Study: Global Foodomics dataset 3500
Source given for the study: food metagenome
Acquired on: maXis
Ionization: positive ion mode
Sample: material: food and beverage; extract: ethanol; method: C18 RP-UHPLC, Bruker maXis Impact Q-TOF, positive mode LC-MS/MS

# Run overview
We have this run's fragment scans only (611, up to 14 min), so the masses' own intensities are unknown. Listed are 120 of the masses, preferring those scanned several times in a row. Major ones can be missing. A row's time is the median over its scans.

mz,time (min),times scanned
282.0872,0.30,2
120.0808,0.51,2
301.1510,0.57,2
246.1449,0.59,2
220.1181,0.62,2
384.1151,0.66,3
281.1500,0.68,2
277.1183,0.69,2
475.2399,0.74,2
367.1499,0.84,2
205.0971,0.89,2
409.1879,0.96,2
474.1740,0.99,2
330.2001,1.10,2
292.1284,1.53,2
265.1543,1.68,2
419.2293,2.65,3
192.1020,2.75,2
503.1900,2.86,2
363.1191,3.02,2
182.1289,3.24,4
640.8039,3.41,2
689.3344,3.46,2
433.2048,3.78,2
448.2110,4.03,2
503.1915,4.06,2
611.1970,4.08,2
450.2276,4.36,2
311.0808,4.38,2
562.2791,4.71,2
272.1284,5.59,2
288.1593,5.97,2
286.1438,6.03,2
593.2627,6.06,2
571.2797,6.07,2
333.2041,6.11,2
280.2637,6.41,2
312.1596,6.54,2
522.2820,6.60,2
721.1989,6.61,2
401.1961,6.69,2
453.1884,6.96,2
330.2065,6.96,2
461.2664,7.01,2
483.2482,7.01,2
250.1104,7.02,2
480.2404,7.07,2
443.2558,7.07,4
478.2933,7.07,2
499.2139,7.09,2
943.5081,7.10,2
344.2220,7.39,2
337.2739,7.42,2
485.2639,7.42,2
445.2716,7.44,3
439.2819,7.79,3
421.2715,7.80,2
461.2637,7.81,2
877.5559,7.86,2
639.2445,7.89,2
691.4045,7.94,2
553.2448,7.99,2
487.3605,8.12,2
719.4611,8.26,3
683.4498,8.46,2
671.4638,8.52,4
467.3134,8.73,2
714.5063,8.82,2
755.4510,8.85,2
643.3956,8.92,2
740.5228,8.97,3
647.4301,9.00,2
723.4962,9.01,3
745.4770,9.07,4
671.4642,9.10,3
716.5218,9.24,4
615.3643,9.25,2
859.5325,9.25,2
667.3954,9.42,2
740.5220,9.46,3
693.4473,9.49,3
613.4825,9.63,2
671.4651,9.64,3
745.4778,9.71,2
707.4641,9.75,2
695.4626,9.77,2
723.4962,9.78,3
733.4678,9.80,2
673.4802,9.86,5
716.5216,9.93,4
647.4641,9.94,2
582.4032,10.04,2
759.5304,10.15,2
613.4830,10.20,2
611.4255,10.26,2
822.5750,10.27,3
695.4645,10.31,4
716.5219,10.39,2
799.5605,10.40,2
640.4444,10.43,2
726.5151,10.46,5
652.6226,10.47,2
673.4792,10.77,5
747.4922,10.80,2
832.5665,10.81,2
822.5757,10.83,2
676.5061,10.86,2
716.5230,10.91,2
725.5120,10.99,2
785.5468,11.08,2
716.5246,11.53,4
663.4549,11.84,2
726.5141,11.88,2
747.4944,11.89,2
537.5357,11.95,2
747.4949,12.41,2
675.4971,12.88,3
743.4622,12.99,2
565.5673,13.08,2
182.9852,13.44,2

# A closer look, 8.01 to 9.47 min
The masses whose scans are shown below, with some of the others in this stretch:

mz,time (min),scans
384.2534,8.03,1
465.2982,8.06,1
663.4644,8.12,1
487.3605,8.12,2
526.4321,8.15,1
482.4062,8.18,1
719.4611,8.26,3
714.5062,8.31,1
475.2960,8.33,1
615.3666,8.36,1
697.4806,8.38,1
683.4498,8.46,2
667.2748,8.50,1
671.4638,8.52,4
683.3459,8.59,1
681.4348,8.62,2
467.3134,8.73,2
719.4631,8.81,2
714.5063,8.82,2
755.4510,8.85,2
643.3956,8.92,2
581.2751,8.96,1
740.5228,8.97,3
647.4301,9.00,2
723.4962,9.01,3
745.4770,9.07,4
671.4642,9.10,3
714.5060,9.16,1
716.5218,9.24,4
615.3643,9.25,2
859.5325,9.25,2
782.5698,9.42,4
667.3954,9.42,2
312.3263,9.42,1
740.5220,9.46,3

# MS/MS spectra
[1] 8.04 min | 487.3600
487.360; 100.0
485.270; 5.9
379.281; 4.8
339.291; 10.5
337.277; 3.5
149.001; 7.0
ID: Ion formula probably C25H52NaO7+. Another ion of the same compound would help confirm this.

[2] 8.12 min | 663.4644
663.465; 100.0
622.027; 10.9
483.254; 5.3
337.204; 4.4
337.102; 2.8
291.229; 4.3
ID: Ion formula probably C33H68NaO11+. Another ion of the same compound would help confirm this.

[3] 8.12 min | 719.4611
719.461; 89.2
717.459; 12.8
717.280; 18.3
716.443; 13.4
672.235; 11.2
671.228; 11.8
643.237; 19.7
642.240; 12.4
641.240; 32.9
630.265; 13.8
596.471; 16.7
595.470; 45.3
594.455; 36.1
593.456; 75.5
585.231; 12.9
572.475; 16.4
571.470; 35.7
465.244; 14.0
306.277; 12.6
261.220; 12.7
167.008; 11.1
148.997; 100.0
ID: Ion formula probably C39H69NaO8P+. Confidence 0.58.
Possible structures for C39H69O8P [M+Na]+ (probability): CCC=CCC=CCC=CCC=CCCC(=O)OC(COC(=O)CCCCCCCCCCCCCCCCC)COP(=O)(O)OCC 10% | CCC=CCC=CCC=CCC=CCCCCCCC(=O)OC(COC(=O)CCCCCCCCCCCCC)COP(=O)(O)OCC 6% | CCC=CCC=CCC=CCC=CCCCCCCCCC(=O)OC(COC(=O)CCCCCCCCCCC)COP(=O)(O)OCC 6% | CCCC=CCC=CCCCCCCCC(=O)OCC(COP(=O)(O)OCC)OC(=O)CCCCCCCC=CCC=CCCCCC 5% | CCC=CCC=CCC=CCC=CCCCCC(=O)OC(COC(=O)CCCCCCCCCCCCCCC)COP(=O)(O)OCC 4% | not listed 69%
Fragment ions: m/z 148.997 C2H7NaO4P+ | m/z 167.008 C2H9NaO5P+ | m/z 595.470 C37H64NaO4+ | m/z 719.461 C39H69NaO8P+ (precursor)

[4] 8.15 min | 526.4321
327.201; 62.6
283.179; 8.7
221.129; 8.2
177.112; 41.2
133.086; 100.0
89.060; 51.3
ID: C27H60NO8+; most likely C27H56O8 as [M+NH4]+. No structure assigned. Confidence 0.98.
Possible structures for C27H56O8 [M+NH4]+ (probability): CCCCCCCCCCCCCOCCOCCOCCOCCOCCOCCOCCO 19% | CCCCCCCCCCCC(C)OCCOCCOCCOCCOCCOCCOCCO (in silico) 10% | not listed 71%
Fragment ions: m/z 327.201 C14H31O8+

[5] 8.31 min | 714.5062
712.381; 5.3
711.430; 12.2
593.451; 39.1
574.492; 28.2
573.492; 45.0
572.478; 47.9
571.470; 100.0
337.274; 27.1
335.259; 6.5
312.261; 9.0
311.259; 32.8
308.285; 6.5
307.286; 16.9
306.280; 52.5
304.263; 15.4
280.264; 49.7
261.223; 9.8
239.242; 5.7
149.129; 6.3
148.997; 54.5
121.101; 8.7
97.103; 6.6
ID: [M+H]+ of PE 34:3, C39H72NO8P (rule-based lipid annotation). Sum composition; the individual chains are not resolved.
Fragment ions: m/z 121.101 C9H13+ | m/z 280.264 C18H34NO+ | m/z 304.263 C20H34NO+ | m/z 306.280 C20H36NO+ | m/z 311.259 C19H35O3+ | m/z 335.259 C21H35O3+ | m/z 337.274 C21H37O3+ | m/z 571.470 C37H63O4+ | m/z 572.478 C33H67NO4P+

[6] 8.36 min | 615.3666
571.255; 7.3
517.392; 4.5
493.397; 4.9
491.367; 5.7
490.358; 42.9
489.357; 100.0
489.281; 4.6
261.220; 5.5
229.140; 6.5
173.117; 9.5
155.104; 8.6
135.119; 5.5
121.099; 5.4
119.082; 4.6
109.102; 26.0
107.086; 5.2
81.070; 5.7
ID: By mass alone: 109.102 C8H13+, 107.086 C8H11+, 81.070 C6H9+.

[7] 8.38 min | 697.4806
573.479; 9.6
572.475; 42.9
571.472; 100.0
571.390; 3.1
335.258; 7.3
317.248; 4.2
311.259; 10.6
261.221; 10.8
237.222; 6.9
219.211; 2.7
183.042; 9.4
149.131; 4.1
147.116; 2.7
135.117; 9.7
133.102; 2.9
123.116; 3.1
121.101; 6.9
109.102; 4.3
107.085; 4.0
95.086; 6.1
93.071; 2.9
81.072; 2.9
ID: Tentatively CCC=CCC=CCC=CCCCCCCCC(=O)OC(COC(=O)CCCCCCCC=CCCCCCC)COP(=O)(O)OCC or a related isomer (C39H69O8P, [M+H]+). Confidence 0.53.
Possible structures for C39H69O8P [M+H]+ (probability): CCC=CCC=CCC=CCCCCCCCC(=O)OC(COC(=O)CCCCCCCC=CCCCCCC)COP(=O)(O)OCC 33% | CCC=CCC=CCC=CCCCCCCCC(=O)OCC(COP(=O)(O)OCC)OC(=O)CCCCCCCC=CCCCCCC (in silico) 5% | not listed 62%
Fragment ions: m/z 95.086 C7H11+ | m/z 109.102 C8H13+ | m/z 121.101 C9H13+ | m/z 135.117 C10H15+ | m/z 183.042 C5H12O5P+ | m/z 237.222 C16H29O+ | m/z 261.221 C18H29O+ | m/z 311.259 C19H35O3+ | m/z 317.248 C21H33O2+ | m/z 335.258 C21H35O3+ | m/z 571.472 C37H63O4+

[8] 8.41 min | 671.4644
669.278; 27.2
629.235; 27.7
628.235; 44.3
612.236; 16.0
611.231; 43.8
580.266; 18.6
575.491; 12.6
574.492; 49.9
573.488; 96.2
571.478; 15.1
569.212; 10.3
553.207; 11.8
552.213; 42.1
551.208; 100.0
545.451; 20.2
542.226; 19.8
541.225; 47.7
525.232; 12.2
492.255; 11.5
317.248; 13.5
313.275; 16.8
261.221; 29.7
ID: Ion formula probably C37H68O8P+. Some main peaks are unassigned, so the spectrum may be mixed.

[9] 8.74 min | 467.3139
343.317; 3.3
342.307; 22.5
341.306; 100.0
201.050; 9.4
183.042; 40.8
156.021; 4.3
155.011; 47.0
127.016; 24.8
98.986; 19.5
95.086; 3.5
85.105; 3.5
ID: C23H48O7P+; most likely C23H47O7P as [M+H]+. No structure assigned. Confidence 0.93.
Possible structures for C23H47O7P [M+H]+ (probability): CCCCCCCCCCCCCCCCCC(=O)OCC(O)COP(=O)(O)OCC (in silico) 20% | not listed 80%
Fragment ions: m/z 127.016 C2H8O4P+ | m/z 155.011 C3H8O5P+ | m/z 183.042 C5H12O5P+ | m/z 341.306 C21H41O3+

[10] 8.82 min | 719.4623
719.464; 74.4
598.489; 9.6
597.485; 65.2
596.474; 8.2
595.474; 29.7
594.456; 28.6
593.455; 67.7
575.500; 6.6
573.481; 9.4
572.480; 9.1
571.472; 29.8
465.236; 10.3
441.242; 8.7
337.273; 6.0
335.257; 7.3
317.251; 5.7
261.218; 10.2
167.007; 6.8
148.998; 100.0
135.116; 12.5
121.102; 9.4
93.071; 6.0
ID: Ion formula probably C39H69NaO8P+. Confidence 0.68.
Fragment ions: m/z 93.071 C7H9+ | m/z 121.102 C9H13+ | m/z 135.116 C10H15+ | m/z 148.998 C2H7NaO4P+ | m/z 441.242 C23H38O6P+ | m/z 465.236 C23H39NaO6P+ | m/z 597.485 C37H66NaO4+ | m/z 719.464 C39H69NaO8P+ (precursor)

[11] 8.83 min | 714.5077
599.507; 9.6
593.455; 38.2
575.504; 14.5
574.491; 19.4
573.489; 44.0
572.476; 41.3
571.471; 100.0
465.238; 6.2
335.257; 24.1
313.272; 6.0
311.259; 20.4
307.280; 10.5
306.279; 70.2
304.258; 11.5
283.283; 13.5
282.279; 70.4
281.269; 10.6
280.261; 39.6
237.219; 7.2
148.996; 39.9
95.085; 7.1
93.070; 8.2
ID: Level 3: PE 34:3 | C39H72NO8P | [M+H]+.
Fragment ions: m/z 93.070 C7H9+ | m/z 95.085 C7H11+ | m/z 282.279 C18H36NO+ | m/z 306.279 C20H36NO+ | m/z 311.259 C19H35O3+ | m/z 571.471 C37H63O4+ | m/z 573.489 C37H65O4+ | m/z 575.504 C37H67O4+ | m/z 593.455 C32H66O7P+

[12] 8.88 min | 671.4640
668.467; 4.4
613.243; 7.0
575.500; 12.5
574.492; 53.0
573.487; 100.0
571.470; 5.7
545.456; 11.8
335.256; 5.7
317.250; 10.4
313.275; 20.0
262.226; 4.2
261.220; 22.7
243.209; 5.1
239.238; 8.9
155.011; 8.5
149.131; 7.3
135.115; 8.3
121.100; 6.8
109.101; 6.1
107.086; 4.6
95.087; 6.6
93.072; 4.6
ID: C37H68O8P+; most likely C37H67O8P as [M+H]+. No structure assigned. Confidence 0.95.
Fragment ions: m/z 107.086 C8H11+ | m/z 109.101 C8H13+ | m/z 121.100 C9H13+ | m/z 155.011 C3H8O5P+ | m/z 239.238 C16H31O+ | m/z 261.220 C18H29O+ | m/z 545.456 C35H61O4+ | m/z 571.470 C37H63O4+ | m/z 573.487 C37H65O4+ (H3PO4 lost)

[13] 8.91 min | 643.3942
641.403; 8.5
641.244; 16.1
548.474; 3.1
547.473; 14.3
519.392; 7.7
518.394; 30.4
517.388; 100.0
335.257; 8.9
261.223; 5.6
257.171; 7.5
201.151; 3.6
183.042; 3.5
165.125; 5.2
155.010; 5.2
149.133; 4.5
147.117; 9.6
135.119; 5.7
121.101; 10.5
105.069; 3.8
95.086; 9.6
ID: By mass alone: 147.117 C11H15+, 121.101 C9H13+, 95.086 C7H11+.

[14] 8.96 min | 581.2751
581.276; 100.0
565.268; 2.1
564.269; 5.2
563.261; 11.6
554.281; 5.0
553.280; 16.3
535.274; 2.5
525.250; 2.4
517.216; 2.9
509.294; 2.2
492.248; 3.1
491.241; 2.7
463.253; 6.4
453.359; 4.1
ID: Composition C34H37N4O5+; not identified further. A better scan would help confirm this.

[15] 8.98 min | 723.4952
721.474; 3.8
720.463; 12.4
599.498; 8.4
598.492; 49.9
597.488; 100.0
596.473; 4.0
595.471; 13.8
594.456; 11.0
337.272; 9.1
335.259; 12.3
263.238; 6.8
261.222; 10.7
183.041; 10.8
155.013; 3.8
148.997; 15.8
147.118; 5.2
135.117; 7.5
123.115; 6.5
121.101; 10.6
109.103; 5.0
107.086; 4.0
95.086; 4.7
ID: C41H72O8P+; most likely C41H71O8P as [M+H]+. No structure assigned. Confidence 0.98.
Possible structures for C41H71O8P [M+H]+ (probability): CCC=CCC=CCC=CCCCCCCCC(=O)OC(COC(=O)CCCCCCCC=CCC=CCCCCC)COP(=O)(O)OCC 47% | not listed 53%
Fragment ions: m/z 95.086 C7H11+ | m/z 121.101 C9H13+ | m/z 135.117 C10H15+ | m/z 183.041 C5H12O5P+ | m/z 261.222 C18H29O+ | m/z 263.238 C18H31O+ | m/z 335.259 C21H35O3+

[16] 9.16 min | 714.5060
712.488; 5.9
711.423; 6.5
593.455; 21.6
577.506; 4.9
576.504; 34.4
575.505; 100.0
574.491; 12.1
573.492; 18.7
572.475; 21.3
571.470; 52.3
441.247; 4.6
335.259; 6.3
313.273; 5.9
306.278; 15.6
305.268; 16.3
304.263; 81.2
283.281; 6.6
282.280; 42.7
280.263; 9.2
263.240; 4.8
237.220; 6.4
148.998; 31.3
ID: C39H73NO8P+; most likely C39H72NO8P as [M+H]+. No structure assigned. Confidence 0.83.
Fragment ions: m/z 280.263 C18H34NO+ | m/z 282.280 C18H36NO+ | m/z 304.263 C20H34NO+ | m/z 306.278 C20H36NO+ | m/z 313.273 C19H37O3+ | m/z 335.259 C21H35O3+ | m/z 575.505 C37H67O4+ | m/z 593.455 C32H66O7P+

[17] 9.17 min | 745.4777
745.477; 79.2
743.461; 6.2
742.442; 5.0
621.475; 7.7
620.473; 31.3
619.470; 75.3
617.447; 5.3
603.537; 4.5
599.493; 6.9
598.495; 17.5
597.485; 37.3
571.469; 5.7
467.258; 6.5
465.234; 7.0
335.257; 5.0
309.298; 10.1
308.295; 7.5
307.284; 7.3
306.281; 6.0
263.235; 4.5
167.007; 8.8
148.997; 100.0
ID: Elutes with scan 15, and together they fit one molecule, C41H71O8P, as [M+H]+ there and [M+Na]+ here. That would make the ion C41H71NaO8P+.
Fragment ions: m/z 148.997 C2H7NaO4P+ | m/z 167.007 C2H9NaO5P+ | m/z 263.235 C16H32NaO+ | m/z 571.469 C35H64NaO4+ | m/z 597.485 C37H66NaO4+ | m/z 603.537 C39H71O4+ | m/z 745.477 C41H71NaO8P+ (precursor)

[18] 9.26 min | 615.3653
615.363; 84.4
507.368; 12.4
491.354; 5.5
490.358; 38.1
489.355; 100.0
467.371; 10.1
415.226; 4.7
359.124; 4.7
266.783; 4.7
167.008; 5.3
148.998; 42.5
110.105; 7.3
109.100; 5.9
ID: C30H57NaO9P+; most likely C30H57O9P as [M+Na]+. No structure assigned. Confidence 0.80.
Possible structures for C30H57O9P [M+Na]+ (probability): CCCCCCCCCCCCCCCC(=O)OCC(COP(=O)(O)OCC)OC(=O)CCCCCCCC=O (in silico) 20% | not listed 80%
Fragment ions: m/z 148.998 C2H7NaO4P+ | m/z 167.008 C2H9NaO5P+ | m/z 359.124 C14H25NaO7P+ | m/z 415.226 C21H36O6P+ | m/z 467.371 C26H52NaO5+ | m/z 489.355 C28H50NaO5+ | m/z 615.363 C30H57NaO9P+ (precursor)

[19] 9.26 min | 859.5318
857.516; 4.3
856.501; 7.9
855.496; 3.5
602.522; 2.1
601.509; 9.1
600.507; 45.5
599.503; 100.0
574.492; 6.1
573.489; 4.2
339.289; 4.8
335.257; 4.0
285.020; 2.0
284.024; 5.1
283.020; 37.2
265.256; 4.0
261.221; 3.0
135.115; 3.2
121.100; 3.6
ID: Tentatively the lipid PI 36:4 (C45H79O13P, [M+H]+). Confidence 0.58.
Fragment ions: m/z 339.289 C21H39O3+ | m/z 573.489 C37H65O4+ | m/z 599.503 C39H67O4+

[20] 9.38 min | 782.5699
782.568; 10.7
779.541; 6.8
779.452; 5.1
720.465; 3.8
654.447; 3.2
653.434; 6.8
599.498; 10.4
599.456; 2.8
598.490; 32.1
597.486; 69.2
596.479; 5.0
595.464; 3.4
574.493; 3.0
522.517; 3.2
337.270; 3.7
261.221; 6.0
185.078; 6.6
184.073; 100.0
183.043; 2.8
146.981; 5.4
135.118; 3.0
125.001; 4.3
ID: C44H81NO8P+; most likely C44H80NO8P as [M+H]+. No structure assigned. Confidence 0.74.
Fragment ions: m/z 125.001 C2H6O4P+ | m/z 184.073 C5H15NO4P+ | m/z 261.221 C18H29O+ | m/z 596.479 C35H67NO4P+ | m/z 782.568 C44H81NO8P+ (precursor)

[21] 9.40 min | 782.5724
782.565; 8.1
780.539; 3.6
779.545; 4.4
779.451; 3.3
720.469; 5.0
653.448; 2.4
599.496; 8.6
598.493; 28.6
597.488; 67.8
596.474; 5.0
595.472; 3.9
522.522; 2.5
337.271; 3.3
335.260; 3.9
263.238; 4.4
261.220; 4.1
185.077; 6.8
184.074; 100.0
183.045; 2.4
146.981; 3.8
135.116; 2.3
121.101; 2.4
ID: Ion formula probably C44H81NO8P+. Confidence 0.78.
Fragment ions: m/z 184.074 C5H15NO4P+ | m/z 263.238 C18H31O+ | m/z 782.565 C44H81NO8P+ (precursor)

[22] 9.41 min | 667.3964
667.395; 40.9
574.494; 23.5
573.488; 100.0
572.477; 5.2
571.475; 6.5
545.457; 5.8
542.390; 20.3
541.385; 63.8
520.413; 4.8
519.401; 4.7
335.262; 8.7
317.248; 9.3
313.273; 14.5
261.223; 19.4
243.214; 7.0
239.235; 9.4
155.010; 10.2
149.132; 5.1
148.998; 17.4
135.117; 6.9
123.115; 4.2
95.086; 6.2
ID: By mass alone: 149.132 C11H17+, 135.117 C10H15+, 95.086 C7H11+.

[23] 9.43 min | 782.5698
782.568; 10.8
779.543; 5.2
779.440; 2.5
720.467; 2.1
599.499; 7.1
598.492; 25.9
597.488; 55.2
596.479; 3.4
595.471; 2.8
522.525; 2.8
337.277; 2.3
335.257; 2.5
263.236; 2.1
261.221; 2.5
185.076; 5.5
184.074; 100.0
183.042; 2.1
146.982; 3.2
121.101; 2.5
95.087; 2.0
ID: C44H81NO8P+; most likely C44H80NO8P as [M+H]+. No structure assigned. Confidence 0.74. Class: Glycerophospholipids.
Fragment ions: m/z 184.074 C5H15NO4P+ | m/z 782.568 C44H81NO8P+ (precursor)

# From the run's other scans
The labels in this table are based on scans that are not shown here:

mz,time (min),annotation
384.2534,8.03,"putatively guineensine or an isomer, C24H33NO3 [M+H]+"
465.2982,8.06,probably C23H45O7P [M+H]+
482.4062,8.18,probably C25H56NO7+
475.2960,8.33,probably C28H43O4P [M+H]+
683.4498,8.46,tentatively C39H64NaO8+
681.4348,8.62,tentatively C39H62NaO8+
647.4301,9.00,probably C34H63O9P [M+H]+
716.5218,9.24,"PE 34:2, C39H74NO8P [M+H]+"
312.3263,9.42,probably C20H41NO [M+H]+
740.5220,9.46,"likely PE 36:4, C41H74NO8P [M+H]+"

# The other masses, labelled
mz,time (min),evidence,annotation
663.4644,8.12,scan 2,tentatively C33H68NaO11+
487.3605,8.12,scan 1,tentatively C25H52NaO7+
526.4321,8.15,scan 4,probably C27H56O8 [M+NH4]+
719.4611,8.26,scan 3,tentatively C39H69NaO8P+
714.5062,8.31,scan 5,"PE 34:3, C39H72NO8P [M+H]+"
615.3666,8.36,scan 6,unknown
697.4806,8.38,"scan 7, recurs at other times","tentatively CCC=CCC=CCC=CCCCCCCCC(=O)OC(COC(=O)CCCCCCCC=CCCCCCC)COP(=O)(O)OCC or an isomer, C39H69O8P [M+H]+ (perhaps background, or a peak's tail)"
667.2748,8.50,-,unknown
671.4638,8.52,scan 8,tentatively C37H68O8P+ (the spectrum may be mixed)
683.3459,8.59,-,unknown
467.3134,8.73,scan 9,probably C23H47O7P [M+H]+
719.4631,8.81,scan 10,tentatively C39H69NaO8P+
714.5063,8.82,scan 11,"PE 34:3, C39H72NO8P [M+H]+"
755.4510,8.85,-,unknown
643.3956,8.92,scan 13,unknown
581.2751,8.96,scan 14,probably C34H37N4O5+
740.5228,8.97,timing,probably [M+NH4]+ of the molecule that gives 723.4962 (C41H71O8P)
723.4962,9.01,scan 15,probably C41H71O8P [M+H]+
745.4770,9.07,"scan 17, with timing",probably [M+Na]+ of the molecule that gives 723.4962 (C41H71O8P)
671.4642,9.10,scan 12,probably C37H67O8P [M+H]+
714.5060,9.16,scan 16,probably C39H72NO8P [M+H]+
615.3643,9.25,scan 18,probably C30H57O9P [M+Na]+
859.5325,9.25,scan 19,"tentatively PI 36:4, C45H79O13P [M+H]+"
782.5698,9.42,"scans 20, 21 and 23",probably C44H80NO8P [M+H]+
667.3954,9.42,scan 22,unknown

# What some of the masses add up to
- At 9.01 min, 3 masses probably come from one molecule, C41H71O8P: 723.4962 [M+H]+, 745.4770 [M+Na]+ and 740.5228 [M+NH4]+.